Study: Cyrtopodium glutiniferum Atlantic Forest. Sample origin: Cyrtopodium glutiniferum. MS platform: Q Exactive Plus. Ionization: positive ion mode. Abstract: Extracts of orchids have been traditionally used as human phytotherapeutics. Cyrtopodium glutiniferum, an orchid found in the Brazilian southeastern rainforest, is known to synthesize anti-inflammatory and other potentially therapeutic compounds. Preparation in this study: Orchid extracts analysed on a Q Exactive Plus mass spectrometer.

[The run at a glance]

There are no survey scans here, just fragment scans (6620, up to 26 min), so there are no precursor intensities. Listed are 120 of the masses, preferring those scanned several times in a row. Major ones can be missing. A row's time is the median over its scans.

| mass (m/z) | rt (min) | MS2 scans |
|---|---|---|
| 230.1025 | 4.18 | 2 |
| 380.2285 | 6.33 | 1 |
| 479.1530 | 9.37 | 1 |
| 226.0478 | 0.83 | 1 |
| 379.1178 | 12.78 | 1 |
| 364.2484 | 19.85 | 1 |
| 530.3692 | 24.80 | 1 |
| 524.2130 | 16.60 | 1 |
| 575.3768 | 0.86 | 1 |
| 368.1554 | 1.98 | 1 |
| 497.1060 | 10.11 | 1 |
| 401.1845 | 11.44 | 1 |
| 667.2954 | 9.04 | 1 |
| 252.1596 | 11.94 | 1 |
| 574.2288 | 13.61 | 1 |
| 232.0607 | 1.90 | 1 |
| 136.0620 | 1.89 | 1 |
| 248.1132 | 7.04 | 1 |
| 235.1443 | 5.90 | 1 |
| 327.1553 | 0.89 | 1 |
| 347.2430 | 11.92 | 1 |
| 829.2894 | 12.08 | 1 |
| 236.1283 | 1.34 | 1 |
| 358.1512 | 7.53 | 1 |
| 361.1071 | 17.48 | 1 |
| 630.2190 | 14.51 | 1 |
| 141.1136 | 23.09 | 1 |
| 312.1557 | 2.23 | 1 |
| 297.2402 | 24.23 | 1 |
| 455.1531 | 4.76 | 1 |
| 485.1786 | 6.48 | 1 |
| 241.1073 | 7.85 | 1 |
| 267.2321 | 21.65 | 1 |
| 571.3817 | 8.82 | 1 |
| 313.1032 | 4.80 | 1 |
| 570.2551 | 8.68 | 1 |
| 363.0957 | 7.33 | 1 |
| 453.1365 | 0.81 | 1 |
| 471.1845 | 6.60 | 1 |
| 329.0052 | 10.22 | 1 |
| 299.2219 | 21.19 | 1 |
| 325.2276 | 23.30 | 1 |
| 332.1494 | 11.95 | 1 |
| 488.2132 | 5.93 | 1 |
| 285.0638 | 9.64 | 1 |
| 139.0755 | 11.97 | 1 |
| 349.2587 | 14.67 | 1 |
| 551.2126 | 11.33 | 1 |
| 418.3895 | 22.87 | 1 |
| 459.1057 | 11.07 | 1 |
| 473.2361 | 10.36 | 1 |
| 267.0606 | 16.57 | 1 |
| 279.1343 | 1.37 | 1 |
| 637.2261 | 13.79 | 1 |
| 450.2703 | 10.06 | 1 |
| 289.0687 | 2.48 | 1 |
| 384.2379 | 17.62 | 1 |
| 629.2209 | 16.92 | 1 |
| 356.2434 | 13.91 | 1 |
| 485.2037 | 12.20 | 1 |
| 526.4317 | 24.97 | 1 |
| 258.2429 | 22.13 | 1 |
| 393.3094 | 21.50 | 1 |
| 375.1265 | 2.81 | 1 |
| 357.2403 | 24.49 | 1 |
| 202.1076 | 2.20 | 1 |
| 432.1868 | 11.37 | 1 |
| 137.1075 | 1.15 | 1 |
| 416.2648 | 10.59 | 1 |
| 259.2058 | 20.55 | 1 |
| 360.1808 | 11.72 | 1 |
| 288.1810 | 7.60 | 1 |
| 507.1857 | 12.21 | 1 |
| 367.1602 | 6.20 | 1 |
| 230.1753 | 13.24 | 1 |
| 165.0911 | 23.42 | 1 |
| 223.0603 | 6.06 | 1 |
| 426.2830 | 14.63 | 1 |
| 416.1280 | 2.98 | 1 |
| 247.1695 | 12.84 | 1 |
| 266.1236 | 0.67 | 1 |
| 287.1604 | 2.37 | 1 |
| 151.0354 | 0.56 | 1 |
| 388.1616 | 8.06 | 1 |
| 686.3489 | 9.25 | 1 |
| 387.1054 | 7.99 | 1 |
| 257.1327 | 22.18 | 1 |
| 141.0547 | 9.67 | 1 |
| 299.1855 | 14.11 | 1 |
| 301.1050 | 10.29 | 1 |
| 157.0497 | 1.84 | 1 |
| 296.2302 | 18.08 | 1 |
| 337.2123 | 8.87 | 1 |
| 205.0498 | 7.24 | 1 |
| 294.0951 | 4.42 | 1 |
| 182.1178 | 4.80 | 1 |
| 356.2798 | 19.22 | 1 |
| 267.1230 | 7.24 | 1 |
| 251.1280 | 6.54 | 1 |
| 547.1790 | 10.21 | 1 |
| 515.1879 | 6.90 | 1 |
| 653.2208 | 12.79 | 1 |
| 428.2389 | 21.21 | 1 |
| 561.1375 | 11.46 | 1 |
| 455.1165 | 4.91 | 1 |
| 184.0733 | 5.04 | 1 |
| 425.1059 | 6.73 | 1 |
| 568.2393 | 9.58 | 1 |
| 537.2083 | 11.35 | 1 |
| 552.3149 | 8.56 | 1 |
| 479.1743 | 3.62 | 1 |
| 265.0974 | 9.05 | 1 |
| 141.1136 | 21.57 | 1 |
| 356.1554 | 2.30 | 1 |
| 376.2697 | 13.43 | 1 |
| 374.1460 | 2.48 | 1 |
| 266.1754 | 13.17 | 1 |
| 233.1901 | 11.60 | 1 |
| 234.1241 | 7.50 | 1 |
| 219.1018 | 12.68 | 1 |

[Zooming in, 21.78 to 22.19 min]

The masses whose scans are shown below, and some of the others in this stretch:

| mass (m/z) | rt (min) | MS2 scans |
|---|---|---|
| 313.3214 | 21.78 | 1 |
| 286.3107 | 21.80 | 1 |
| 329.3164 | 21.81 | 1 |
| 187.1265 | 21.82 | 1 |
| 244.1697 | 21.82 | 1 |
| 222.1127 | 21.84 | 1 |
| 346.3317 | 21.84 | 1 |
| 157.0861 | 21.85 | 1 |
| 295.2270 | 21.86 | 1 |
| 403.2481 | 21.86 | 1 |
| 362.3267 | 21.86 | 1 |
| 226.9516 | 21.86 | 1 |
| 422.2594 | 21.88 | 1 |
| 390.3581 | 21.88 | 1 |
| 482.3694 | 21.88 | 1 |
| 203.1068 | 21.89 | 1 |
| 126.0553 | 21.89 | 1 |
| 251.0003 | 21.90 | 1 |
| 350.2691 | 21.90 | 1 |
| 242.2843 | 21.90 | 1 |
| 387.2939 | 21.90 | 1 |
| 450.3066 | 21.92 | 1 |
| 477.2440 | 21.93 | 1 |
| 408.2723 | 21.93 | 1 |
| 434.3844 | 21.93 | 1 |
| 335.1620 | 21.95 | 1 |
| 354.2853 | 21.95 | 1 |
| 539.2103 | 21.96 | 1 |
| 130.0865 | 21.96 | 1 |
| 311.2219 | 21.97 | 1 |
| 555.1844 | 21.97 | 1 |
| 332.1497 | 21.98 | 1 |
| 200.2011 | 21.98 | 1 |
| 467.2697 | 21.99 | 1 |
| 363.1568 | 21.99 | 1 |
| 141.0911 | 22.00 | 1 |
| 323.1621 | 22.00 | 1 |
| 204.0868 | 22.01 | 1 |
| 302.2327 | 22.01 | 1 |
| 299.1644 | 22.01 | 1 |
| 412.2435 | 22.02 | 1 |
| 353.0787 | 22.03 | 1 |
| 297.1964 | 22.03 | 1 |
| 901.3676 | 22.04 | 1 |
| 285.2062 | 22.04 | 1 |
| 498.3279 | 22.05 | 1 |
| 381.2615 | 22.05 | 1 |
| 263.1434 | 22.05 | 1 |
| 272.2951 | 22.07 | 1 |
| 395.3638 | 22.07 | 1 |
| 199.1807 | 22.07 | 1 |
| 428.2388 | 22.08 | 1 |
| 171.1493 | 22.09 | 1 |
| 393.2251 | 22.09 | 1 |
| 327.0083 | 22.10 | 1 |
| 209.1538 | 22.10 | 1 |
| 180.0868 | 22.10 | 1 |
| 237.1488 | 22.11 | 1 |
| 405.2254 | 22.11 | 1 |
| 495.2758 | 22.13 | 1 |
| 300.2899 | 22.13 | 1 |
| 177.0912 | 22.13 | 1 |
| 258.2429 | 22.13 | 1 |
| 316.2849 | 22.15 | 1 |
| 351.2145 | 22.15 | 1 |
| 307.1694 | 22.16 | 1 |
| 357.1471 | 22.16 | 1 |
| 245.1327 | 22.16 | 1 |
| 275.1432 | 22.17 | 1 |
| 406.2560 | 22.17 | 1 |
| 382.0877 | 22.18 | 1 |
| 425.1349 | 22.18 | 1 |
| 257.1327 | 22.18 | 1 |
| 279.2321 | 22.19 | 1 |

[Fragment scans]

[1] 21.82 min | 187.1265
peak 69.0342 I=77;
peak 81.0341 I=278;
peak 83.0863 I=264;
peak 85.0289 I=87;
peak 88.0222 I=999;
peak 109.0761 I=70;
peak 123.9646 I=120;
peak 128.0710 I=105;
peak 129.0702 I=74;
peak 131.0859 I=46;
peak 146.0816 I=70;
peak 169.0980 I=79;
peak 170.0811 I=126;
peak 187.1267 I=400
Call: Tentatively 3-cyclohexyl-1,1-dimethylthiourea, CN(C)C(=S)NC1CCCCC1 or a related isomer (C9H18N2S, [M+H]+).
Chance of each structure for C9H18N2S [M+H]+: 3-cyclohexyl-1,1-dimethylthiourea, CN(C)C(=S)NC1CCCCC1: 0.34; none of these: 0.66

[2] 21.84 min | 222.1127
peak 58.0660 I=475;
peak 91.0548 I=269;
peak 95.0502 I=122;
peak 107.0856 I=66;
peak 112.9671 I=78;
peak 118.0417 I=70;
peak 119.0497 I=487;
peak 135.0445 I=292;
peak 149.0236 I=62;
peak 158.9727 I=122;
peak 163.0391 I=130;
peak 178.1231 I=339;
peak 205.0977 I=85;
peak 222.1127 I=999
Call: Composition C12H16NO3+; not identified further.

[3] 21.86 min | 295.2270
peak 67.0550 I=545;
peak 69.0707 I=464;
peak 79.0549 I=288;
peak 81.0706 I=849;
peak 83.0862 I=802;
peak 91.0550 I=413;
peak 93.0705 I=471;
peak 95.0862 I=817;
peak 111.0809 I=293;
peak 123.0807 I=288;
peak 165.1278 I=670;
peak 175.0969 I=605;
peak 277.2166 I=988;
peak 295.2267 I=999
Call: Composition C18H31O3+; not identified further.

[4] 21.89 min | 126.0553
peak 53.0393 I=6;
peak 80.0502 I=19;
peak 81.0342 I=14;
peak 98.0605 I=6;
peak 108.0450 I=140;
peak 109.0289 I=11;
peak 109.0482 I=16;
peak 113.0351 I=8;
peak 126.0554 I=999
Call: Composition C6H8NO2+; not identified further.

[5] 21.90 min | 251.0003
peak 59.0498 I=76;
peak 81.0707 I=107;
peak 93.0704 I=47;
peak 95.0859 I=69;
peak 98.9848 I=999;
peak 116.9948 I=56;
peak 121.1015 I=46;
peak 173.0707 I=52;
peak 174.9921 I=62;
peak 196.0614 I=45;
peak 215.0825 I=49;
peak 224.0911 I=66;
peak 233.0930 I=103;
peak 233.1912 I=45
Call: Ion C6H14Cl2O4P+, likely [M+H]+ of C6H13Cl2O4P; structure open.

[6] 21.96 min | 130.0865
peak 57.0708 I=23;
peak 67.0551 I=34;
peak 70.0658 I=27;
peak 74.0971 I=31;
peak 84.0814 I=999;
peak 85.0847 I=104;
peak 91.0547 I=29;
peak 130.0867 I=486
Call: Ion C6H12NO2+, likely [M+H]+ of C6H11NO2; structure open.

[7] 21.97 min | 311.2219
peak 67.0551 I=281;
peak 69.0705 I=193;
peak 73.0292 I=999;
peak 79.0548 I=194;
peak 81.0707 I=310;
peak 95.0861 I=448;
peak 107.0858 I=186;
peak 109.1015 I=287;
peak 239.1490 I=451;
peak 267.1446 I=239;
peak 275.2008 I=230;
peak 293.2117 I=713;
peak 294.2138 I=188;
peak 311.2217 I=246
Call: Composition C18H31O4+; not identified further.

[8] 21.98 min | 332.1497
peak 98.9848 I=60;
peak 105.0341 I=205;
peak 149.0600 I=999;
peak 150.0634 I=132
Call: C18H18O5, seen as [M+NH4]+; assigned to Diethylene glycol dibenzoate, O=C(OCCOCCOC(=O)c1ccccc1)c1ccccc1. Class: Benzene and substituted derivatives.
Chance of each structure for C18H18O5 [M+NH4]+: Diethylene glycol dibenzoate, O=C(OCCOCCOC(=O)c1ccccc1)c1ccccc1: 0.97; none of these: 0.03

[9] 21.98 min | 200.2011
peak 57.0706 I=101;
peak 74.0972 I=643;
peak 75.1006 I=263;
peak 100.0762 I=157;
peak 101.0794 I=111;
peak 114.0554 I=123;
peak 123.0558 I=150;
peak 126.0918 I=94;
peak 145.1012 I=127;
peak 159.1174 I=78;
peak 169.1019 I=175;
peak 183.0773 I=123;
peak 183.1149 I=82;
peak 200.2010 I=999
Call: Ion C12H26NO+, likely [M+H]+ of C12H25NO; structure open.

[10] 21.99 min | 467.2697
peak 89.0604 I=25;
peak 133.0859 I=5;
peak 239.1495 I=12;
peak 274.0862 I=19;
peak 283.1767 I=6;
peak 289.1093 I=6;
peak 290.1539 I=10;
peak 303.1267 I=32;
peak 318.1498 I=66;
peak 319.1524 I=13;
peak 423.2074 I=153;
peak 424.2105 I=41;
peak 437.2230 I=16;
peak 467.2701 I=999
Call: Ion C31H35N2O2+, likely [M+H]+ of C31H34N2O2; structure open.

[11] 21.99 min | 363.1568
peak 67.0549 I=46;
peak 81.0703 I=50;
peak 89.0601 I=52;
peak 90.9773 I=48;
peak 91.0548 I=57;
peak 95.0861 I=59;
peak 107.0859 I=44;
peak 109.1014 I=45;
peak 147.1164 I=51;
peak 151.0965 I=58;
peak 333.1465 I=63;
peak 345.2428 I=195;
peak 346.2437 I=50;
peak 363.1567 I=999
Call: Neutral losses: CH2O to 333.1465. Fragments with one fitting formula: 95.0861 C7H11+, 91.0548 C7H7+, 89.0601 C4H9O2+, 81.0703 C6H9+, 67.0549 C5H7+. Possible markers: 91.0548 (benzyl or tropylium), 89.0601 (polyethylene glycol unit). No confident formula. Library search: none.

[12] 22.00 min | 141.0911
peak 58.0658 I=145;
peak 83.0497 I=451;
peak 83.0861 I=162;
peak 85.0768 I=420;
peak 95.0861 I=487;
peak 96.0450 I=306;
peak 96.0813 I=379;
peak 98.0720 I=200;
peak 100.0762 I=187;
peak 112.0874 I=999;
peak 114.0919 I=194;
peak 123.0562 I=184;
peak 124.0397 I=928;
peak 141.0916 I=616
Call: Neutral losses: CH2O2 to 95.0861. Ion C8H13O2+, likely [M+H]+ of C8H12O2; structure open.

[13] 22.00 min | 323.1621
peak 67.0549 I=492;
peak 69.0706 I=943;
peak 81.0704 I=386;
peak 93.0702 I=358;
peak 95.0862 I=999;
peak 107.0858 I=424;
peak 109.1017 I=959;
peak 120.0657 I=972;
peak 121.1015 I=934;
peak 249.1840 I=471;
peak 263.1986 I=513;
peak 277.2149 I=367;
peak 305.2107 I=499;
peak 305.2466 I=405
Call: Tentative composition C16H28KO4+. This ion alone may not settle the call.

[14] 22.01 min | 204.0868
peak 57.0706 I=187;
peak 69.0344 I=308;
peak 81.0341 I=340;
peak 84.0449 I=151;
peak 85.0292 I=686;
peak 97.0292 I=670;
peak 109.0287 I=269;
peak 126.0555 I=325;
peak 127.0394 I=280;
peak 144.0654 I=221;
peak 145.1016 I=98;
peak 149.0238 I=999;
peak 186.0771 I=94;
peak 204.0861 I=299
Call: Neutral losses: C2H4O2 to 144.0654. Composition C8H14NO5+; not identified further.

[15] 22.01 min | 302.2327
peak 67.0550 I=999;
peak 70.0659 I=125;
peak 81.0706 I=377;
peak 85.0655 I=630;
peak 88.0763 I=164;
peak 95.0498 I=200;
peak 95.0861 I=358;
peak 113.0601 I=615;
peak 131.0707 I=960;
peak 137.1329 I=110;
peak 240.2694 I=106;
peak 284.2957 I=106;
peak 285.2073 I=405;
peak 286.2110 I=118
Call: Ion C16H32NO4+, likely [M+NH4]+ of C16H28O4; structure open.

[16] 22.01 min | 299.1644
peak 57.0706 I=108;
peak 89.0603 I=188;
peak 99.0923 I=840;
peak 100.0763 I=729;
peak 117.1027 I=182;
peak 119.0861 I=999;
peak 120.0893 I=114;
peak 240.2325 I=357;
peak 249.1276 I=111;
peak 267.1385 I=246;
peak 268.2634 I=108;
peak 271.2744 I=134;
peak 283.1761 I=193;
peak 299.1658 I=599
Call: Neutral losses: CH4O to 267.1385. Tentative composition C19H23O3+. This spectrum alone may not be enough to confirm it.

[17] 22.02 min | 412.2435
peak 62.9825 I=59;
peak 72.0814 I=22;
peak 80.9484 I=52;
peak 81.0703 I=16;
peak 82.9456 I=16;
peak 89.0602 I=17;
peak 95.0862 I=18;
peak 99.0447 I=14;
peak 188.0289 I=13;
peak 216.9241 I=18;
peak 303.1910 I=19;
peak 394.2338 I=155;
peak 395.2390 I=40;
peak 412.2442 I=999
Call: Neutral losses: H2O to 394.2338. Fragments with one fitting formula: 99.0447 C5H7O2+, 95.0862 C7H11+, 89.0602 C4H9O2+, 81.0703 C6H9+, 72.0814 C4H10N+. No confident formula. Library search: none.

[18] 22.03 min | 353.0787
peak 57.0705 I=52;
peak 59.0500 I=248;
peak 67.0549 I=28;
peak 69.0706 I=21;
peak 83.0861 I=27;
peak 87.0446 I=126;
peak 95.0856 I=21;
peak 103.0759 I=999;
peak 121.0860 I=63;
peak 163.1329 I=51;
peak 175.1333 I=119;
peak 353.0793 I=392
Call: Appears at about the same time as scan 8, and the two masses fit one molecule, C18H18O5, as [M+NH4]+ there and [M+K]+ here. [M+K]+ of C18H18O5, probably Diethylene glycol dibenzoate, O=C(OCCOCCOC(=O)c1ccccc1)c1ccccc1. Class: Benzene and substituted derivatives. This ion alone may not settle the call.

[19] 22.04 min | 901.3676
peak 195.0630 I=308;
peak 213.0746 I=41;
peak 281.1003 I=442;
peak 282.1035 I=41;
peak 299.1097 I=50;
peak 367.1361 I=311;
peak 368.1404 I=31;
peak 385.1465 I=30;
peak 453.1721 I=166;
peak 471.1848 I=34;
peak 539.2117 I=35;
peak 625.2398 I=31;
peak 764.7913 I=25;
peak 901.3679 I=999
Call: [M+Na]+ of C40H62O21, probably CC(O)CC(=O)OC(C)CC(=O)OC(C)CC(=O)OC(C)CC(=O)OC(C)CC(=O)OC(C)CC(=O)OC(C)CC(=O)OC(C)CC(=O)OC(C)CC(=O)OC(C)CC(=O)O. Class: Carboxylic acids and derivatives.
Chance of each structure for C40H62O21 [M+Na]+: CC(O)CC(=O)OC(C)CC(=O)OC(C)CC(=O)OC(C)CC(=O)OC(C)CC(=O)OC(C)CC(=O)OC(C)CC(=O)OC(C)CC(=O)OC(C)CC(=O)OC(C)CC(=O)O: 0.77; none of these: 0.23

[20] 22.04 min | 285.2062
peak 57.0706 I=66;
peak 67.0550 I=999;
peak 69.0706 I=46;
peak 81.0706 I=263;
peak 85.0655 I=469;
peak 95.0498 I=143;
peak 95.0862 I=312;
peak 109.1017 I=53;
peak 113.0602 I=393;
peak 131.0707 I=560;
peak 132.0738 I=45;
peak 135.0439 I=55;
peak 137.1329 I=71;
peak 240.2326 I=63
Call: Elutes with scan 15, and the two masses fit one molecule, C16H28O4, as [M+NH4]+ there and [M+H]+ here. The ion is then C16H29O4+.

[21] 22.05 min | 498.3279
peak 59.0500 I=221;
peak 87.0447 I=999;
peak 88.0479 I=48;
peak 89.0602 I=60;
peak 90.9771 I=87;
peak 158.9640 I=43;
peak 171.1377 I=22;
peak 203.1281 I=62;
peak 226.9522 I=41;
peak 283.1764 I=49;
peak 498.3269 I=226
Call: Ion C23H48NO10+, likely [M+NH4]+ of C23H44O10; structure open.
Chance of each structure for C23H44O10 [M+NH4]+: CC(COC(C)COC(C)COC(C)COC(C)COC(C)COC(C)COC=O)OC=O (in silico): 0.17; none of these: 0.83

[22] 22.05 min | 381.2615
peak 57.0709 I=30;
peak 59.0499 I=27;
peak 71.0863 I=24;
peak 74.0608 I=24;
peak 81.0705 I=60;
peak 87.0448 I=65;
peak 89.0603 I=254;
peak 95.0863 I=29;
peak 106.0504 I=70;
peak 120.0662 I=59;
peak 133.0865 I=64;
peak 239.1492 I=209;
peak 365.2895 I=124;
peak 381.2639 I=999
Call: Tentative composition C20H38NaO5+.

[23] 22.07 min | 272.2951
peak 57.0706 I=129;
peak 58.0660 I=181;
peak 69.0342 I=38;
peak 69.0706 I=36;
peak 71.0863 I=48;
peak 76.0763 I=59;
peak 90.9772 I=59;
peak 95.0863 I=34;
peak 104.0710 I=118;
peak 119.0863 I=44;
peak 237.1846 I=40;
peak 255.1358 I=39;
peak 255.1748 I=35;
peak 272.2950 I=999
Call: Ion C17H38NO+, likely [M+H]+ of C17H37NO; structure open.

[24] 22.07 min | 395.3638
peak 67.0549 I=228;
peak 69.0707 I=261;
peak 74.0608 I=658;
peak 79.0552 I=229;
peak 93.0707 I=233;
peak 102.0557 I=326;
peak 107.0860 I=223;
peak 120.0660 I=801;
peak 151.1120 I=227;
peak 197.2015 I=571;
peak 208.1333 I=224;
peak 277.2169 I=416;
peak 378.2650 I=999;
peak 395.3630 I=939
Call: Fragments with one fitting formula: 120.0660 C4H10NO3+, 102.0557 C4H8NO2+, 93.0707 C7H9+, 74.0608 C3H8NO+, 67.0549 C5H7+. No confident formula. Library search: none.

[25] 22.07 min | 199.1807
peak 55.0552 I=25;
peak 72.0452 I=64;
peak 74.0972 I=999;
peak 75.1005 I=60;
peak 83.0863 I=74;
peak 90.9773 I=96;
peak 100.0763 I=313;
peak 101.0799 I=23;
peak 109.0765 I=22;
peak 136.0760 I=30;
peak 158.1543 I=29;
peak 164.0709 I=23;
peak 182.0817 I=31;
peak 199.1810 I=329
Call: Ion C11H23N2O+, likely [M+H]+ of C11H22N2O; structure open.
Chance of each structure for C11H22N2O [M+H]+: 3-cyclohexyl-1,1-diethylurea, CCN(CC)C(=O)NC1CCCCC1: 0.17; 3-(cyclopentylmethyl)-1,1-diethylurea, CCN(CC)C(=O)NCC1CCCC1: 0.05; none of these: 0.78

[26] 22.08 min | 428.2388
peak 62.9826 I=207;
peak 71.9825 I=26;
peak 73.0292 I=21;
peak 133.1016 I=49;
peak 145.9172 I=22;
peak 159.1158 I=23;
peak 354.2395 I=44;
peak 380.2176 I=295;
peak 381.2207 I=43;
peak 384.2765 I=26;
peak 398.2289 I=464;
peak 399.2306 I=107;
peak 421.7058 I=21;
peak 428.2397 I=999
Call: Neutral losses: CH2O to 398.2289. Fragments with one fitting formula: 133.1016 C10H13+. No confident formula. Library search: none.

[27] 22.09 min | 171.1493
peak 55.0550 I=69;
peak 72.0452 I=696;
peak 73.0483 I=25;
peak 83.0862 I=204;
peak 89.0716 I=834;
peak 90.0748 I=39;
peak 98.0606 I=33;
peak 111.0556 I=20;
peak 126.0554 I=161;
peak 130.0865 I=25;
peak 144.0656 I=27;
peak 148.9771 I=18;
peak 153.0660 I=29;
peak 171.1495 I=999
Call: Ion C9H19N2O+, likely [M+H]+ of C9H18N2O; structure open.
Chance of each structure for C9H18N2O [M+H]+: 3-Cyclohexyl-1,1-dimethylurea, CN(C)C(=O)NC1CCCCC1: 0.20; none of these: 0.80

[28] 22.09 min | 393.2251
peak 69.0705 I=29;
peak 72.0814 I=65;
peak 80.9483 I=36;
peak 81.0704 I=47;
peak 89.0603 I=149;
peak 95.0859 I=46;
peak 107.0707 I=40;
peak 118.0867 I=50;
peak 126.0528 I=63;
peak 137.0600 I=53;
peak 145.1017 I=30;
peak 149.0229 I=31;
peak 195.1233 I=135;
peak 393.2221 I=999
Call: Fragments with one fitting formula: 118.0867 C5H12NO2+, 95.0859 C7H11+, 89.0603 C4H9O2+, 81.0704 C6H9+, 72.0814 C4H10N+. Possible markers: 89.0603 (polyethylene glycol unit). No confident formula. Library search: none.

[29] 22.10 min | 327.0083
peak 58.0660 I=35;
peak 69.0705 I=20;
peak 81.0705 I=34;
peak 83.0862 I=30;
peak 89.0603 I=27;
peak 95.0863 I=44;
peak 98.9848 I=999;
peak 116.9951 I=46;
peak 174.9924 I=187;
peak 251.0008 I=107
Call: Tentative composition C9H19Cl3O4P+.

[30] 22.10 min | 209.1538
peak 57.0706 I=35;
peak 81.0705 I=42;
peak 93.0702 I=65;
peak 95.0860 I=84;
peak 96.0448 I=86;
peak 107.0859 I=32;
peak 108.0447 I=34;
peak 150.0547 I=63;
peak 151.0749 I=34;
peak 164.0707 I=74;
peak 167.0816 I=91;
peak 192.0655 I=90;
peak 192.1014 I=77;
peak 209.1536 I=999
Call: Tentative composition C13H21O2+.

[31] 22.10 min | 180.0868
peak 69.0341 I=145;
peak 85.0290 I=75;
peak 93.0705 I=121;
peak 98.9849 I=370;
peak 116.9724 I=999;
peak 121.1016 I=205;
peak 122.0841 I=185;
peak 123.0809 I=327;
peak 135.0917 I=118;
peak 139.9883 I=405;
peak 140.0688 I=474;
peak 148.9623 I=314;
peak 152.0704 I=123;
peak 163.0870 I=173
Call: Tentative composition C6H14NO5+. Much of the strong signal is not assigned to this ion.

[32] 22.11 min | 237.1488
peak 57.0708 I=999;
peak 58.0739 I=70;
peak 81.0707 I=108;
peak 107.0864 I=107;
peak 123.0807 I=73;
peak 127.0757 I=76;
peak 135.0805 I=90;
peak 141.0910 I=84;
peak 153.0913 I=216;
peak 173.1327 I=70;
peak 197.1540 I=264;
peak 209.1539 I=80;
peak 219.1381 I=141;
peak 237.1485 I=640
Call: Composition C14H21O3+; not identified further.

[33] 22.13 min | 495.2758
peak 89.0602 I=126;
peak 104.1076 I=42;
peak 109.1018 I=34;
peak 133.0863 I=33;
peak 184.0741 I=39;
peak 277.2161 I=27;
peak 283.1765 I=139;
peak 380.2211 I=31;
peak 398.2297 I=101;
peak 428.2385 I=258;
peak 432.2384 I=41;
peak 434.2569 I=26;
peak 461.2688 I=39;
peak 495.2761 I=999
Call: Fragments with one fitting formula: 133.0863 C6H13O3+, 109.1018 C8H13+, 104.1076 C5H14NO+, 89.0602 C4H9O2+. Possible markers: 104.1076 (choline), 89.0602 (polyethylene glycol unit). No confident formula. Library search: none.

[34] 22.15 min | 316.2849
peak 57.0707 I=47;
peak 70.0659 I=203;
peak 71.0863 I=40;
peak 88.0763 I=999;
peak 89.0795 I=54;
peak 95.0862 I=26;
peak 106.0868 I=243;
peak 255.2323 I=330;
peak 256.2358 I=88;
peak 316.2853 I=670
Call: Tentatively N,N-bis(2-hydroxyethyl)tetradecanamide, CCCCCCCCCCCCCC(=O)N(CCO)CCO or a related isomer (C18H37NO3, [M+H]+). Class: Fatty Acyls.

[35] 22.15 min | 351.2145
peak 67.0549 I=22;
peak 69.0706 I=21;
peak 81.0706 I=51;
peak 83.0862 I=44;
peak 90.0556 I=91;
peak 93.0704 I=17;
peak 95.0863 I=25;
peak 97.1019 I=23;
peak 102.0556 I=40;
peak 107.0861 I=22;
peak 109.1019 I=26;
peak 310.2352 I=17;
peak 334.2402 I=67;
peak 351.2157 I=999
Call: Tentative composition C18H32NaO5+. This spectrum alone may not be enough to confirm it.

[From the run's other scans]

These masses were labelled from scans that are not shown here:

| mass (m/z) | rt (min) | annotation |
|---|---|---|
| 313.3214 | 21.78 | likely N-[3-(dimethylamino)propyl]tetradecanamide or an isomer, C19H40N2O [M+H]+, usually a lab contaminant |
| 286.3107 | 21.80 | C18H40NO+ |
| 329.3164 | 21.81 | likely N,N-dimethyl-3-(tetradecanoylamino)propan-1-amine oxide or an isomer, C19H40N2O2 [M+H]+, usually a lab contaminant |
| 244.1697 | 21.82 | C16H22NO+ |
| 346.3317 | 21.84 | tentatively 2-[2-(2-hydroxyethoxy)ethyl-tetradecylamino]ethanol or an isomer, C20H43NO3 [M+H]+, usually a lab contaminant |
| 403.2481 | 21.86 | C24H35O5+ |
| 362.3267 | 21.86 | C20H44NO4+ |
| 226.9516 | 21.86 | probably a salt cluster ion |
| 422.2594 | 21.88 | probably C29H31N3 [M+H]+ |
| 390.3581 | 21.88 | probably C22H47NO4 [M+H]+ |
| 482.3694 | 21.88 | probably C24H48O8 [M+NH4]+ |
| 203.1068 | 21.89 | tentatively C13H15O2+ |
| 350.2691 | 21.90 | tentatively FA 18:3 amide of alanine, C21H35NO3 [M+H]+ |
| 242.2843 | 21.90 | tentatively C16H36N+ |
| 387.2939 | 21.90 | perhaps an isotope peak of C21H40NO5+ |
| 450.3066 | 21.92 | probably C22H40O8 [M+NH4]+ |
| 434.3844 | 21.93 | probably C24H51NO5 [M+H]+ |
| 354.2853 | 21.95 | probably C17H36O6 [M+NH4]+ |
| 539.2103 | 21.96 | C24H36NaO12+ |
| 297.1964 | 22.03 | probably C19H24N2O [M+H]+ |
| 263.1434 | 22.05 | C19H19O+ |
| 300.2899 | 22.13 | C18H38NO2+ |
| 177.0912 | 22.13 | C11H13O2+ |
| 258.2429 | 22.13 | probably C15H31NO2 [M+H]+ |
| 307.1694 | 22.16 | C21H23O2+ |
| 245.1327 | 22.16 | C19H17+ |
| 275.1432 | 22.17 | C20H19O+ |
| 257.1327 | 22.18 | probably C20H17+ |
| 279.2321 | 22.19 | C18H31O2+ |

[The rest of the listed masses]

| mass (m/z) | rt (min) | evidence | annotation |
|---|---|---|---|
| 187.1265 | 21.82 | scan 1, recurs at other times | tentatively 3-cyclohexyl-1,1-dimethylthiourea or an isomer, C9H18N2S [M+H]+ (perhaps background, or a peak's tail) |
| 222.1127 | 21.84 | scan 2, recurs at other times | C12H16NO3+ (perhaps background, or a peak's tail) |
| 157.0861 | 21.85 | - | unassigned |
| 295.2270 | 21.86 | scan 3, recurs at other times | C18H31O3+ (perhaps background, or a peak's tail) |
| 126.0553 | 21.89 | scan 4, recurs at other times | C6H8NO2+ (perhaps background, or a peak's tail) |
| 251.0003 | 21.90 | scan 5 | probably C6H13Cl2O4P [M+H]+ |
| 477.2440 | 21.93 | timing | probably [M+2Na-H]+ of the molecule that gives 450.3066 (C22H40O8) |
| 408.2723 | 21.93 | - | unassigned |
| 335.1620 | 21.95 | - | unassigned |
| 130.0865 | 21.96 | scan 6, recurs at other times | probably C6H11NO2 [M+H]+ (perhaps background, or a peak's tail) |
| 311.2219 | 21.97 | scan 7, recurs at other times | C18H31O4+ (perhaps background, or a peak's tail) |
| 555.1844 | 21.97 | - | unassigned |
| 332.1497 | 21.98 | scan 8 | Diethylene glycol dibenzoate, C18H18O5 [M+NH4]+, usually a lab contaminant |
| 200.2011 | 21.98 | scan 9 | probably C12H25NO [M+H]+ |
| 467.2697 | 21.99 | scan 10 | probably C31H34N2O2 [M+H]+ |
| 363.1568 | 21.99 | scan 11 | unassigned |
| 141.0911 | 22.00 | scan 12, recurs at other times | probably C8H12O2 [M+H]+ (perhaps background, or a peak's tail) |
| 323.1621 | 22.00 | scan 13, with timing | probably [M+K]+ of the molecule that gives 302.2327 (C16H28O4) |
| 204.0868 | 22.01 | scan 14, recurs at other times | C8H14NO5+ (perhaps background, or a peak's tail) |
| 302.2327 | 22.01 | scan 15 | probably C16H28O4 [M+NH4]+ |
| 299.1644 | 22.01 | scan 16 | tentatively C19H23O3+ |
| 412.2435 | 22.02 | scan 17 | unassigned |
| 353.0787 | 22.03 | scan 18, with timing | probably [M+K]+ of the molecule that gives 332.1497 (Diethylene glycol dibenzoate), usually a lab contaminant |
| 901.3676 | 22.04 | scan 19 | likely CC(O)CC(=O)OC(C)CC(=O)OC(C)CC(=O)OC(C)CC(=O)OC(C)CC(=O)OC(C)CC(=O)OC(C)CC(=O)OC(C)CC(=O)OC(C)CC(=O)OC(C)CC(=O)O, C40H62O21 [M+Na]+ |
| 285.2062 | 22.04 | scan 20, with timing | probably [M+H]+ of the molecule that gives 302.2327 (C16H28O4) |
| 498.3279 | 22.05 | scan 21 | probably C23H44O10 [M+NH4]+ |
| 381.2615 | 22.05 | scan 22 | tentatively C20H38NaO5+ |
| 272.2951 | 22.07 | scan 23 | probably C17H37NO [M+H]+ |
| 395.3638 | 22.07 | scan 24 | unassigned |
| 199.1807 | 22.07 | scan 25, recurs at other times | probably C11H22N2O [M+H]+ (perhaps background, or a peak's tail) |
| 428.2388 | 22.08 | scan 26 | unassigned |
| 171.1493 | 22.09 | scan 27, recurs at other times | probably C9H18N2O [M+H]+ (perhaps background, or a peak's tail) |
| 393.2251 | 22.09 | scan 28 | unassigned |
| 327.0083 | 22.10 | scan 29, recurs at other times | tentatively C9H19Cl3O4P+ (perhaps background, or a peak's tail) |
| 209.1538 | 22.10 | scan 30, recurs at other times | tentatively C13H21O2+ (perhaps background, or a peak's tail) |
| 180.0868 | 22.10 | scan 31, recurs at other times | tentatively C6H14NO5+ (the spectrum may be mixed) (perhaps background, or a peak's tail) |
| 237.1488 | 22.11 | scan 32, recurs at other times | C14H21O3+ (perhaps background, or a peak's tail) |
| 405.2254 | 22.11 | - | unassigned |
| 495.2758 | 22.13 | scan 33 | unassigned |
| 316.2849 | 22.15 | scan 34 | tentatively N,N-bis(2-hydroxyethyl)tetradecanamide or an isomer, C18H37NO3 [M+H]+, usually a lab contaminant |
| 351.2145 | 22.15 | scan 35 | tentatively C18H32NaO5+ |
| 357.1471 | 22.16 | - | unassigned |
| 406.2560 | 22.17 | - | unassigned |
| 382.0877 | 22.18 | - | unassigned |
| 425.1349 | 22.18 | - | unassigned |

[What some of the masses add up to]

- At 21.92 min, 2 masses probably come from one molecule, C22H40O8: 450.3066 [M+NH4]+ and 477.2440 [M+2Na-H]+.
- At 21.98 min, 2 masses probably come from one molecule, Diethylene glycol dibenzoate (C18H18O5), usually a lab contaminant: 332.1497 [M+NH4]+ and 353.0787 [M+K]+.
- At 22.01 min, 3 masses probably come from one molecule, C16H28O4: 302.2327 [M+NH4]+, 285.2062 [M+H]+ and 323.1621 [M+K]+.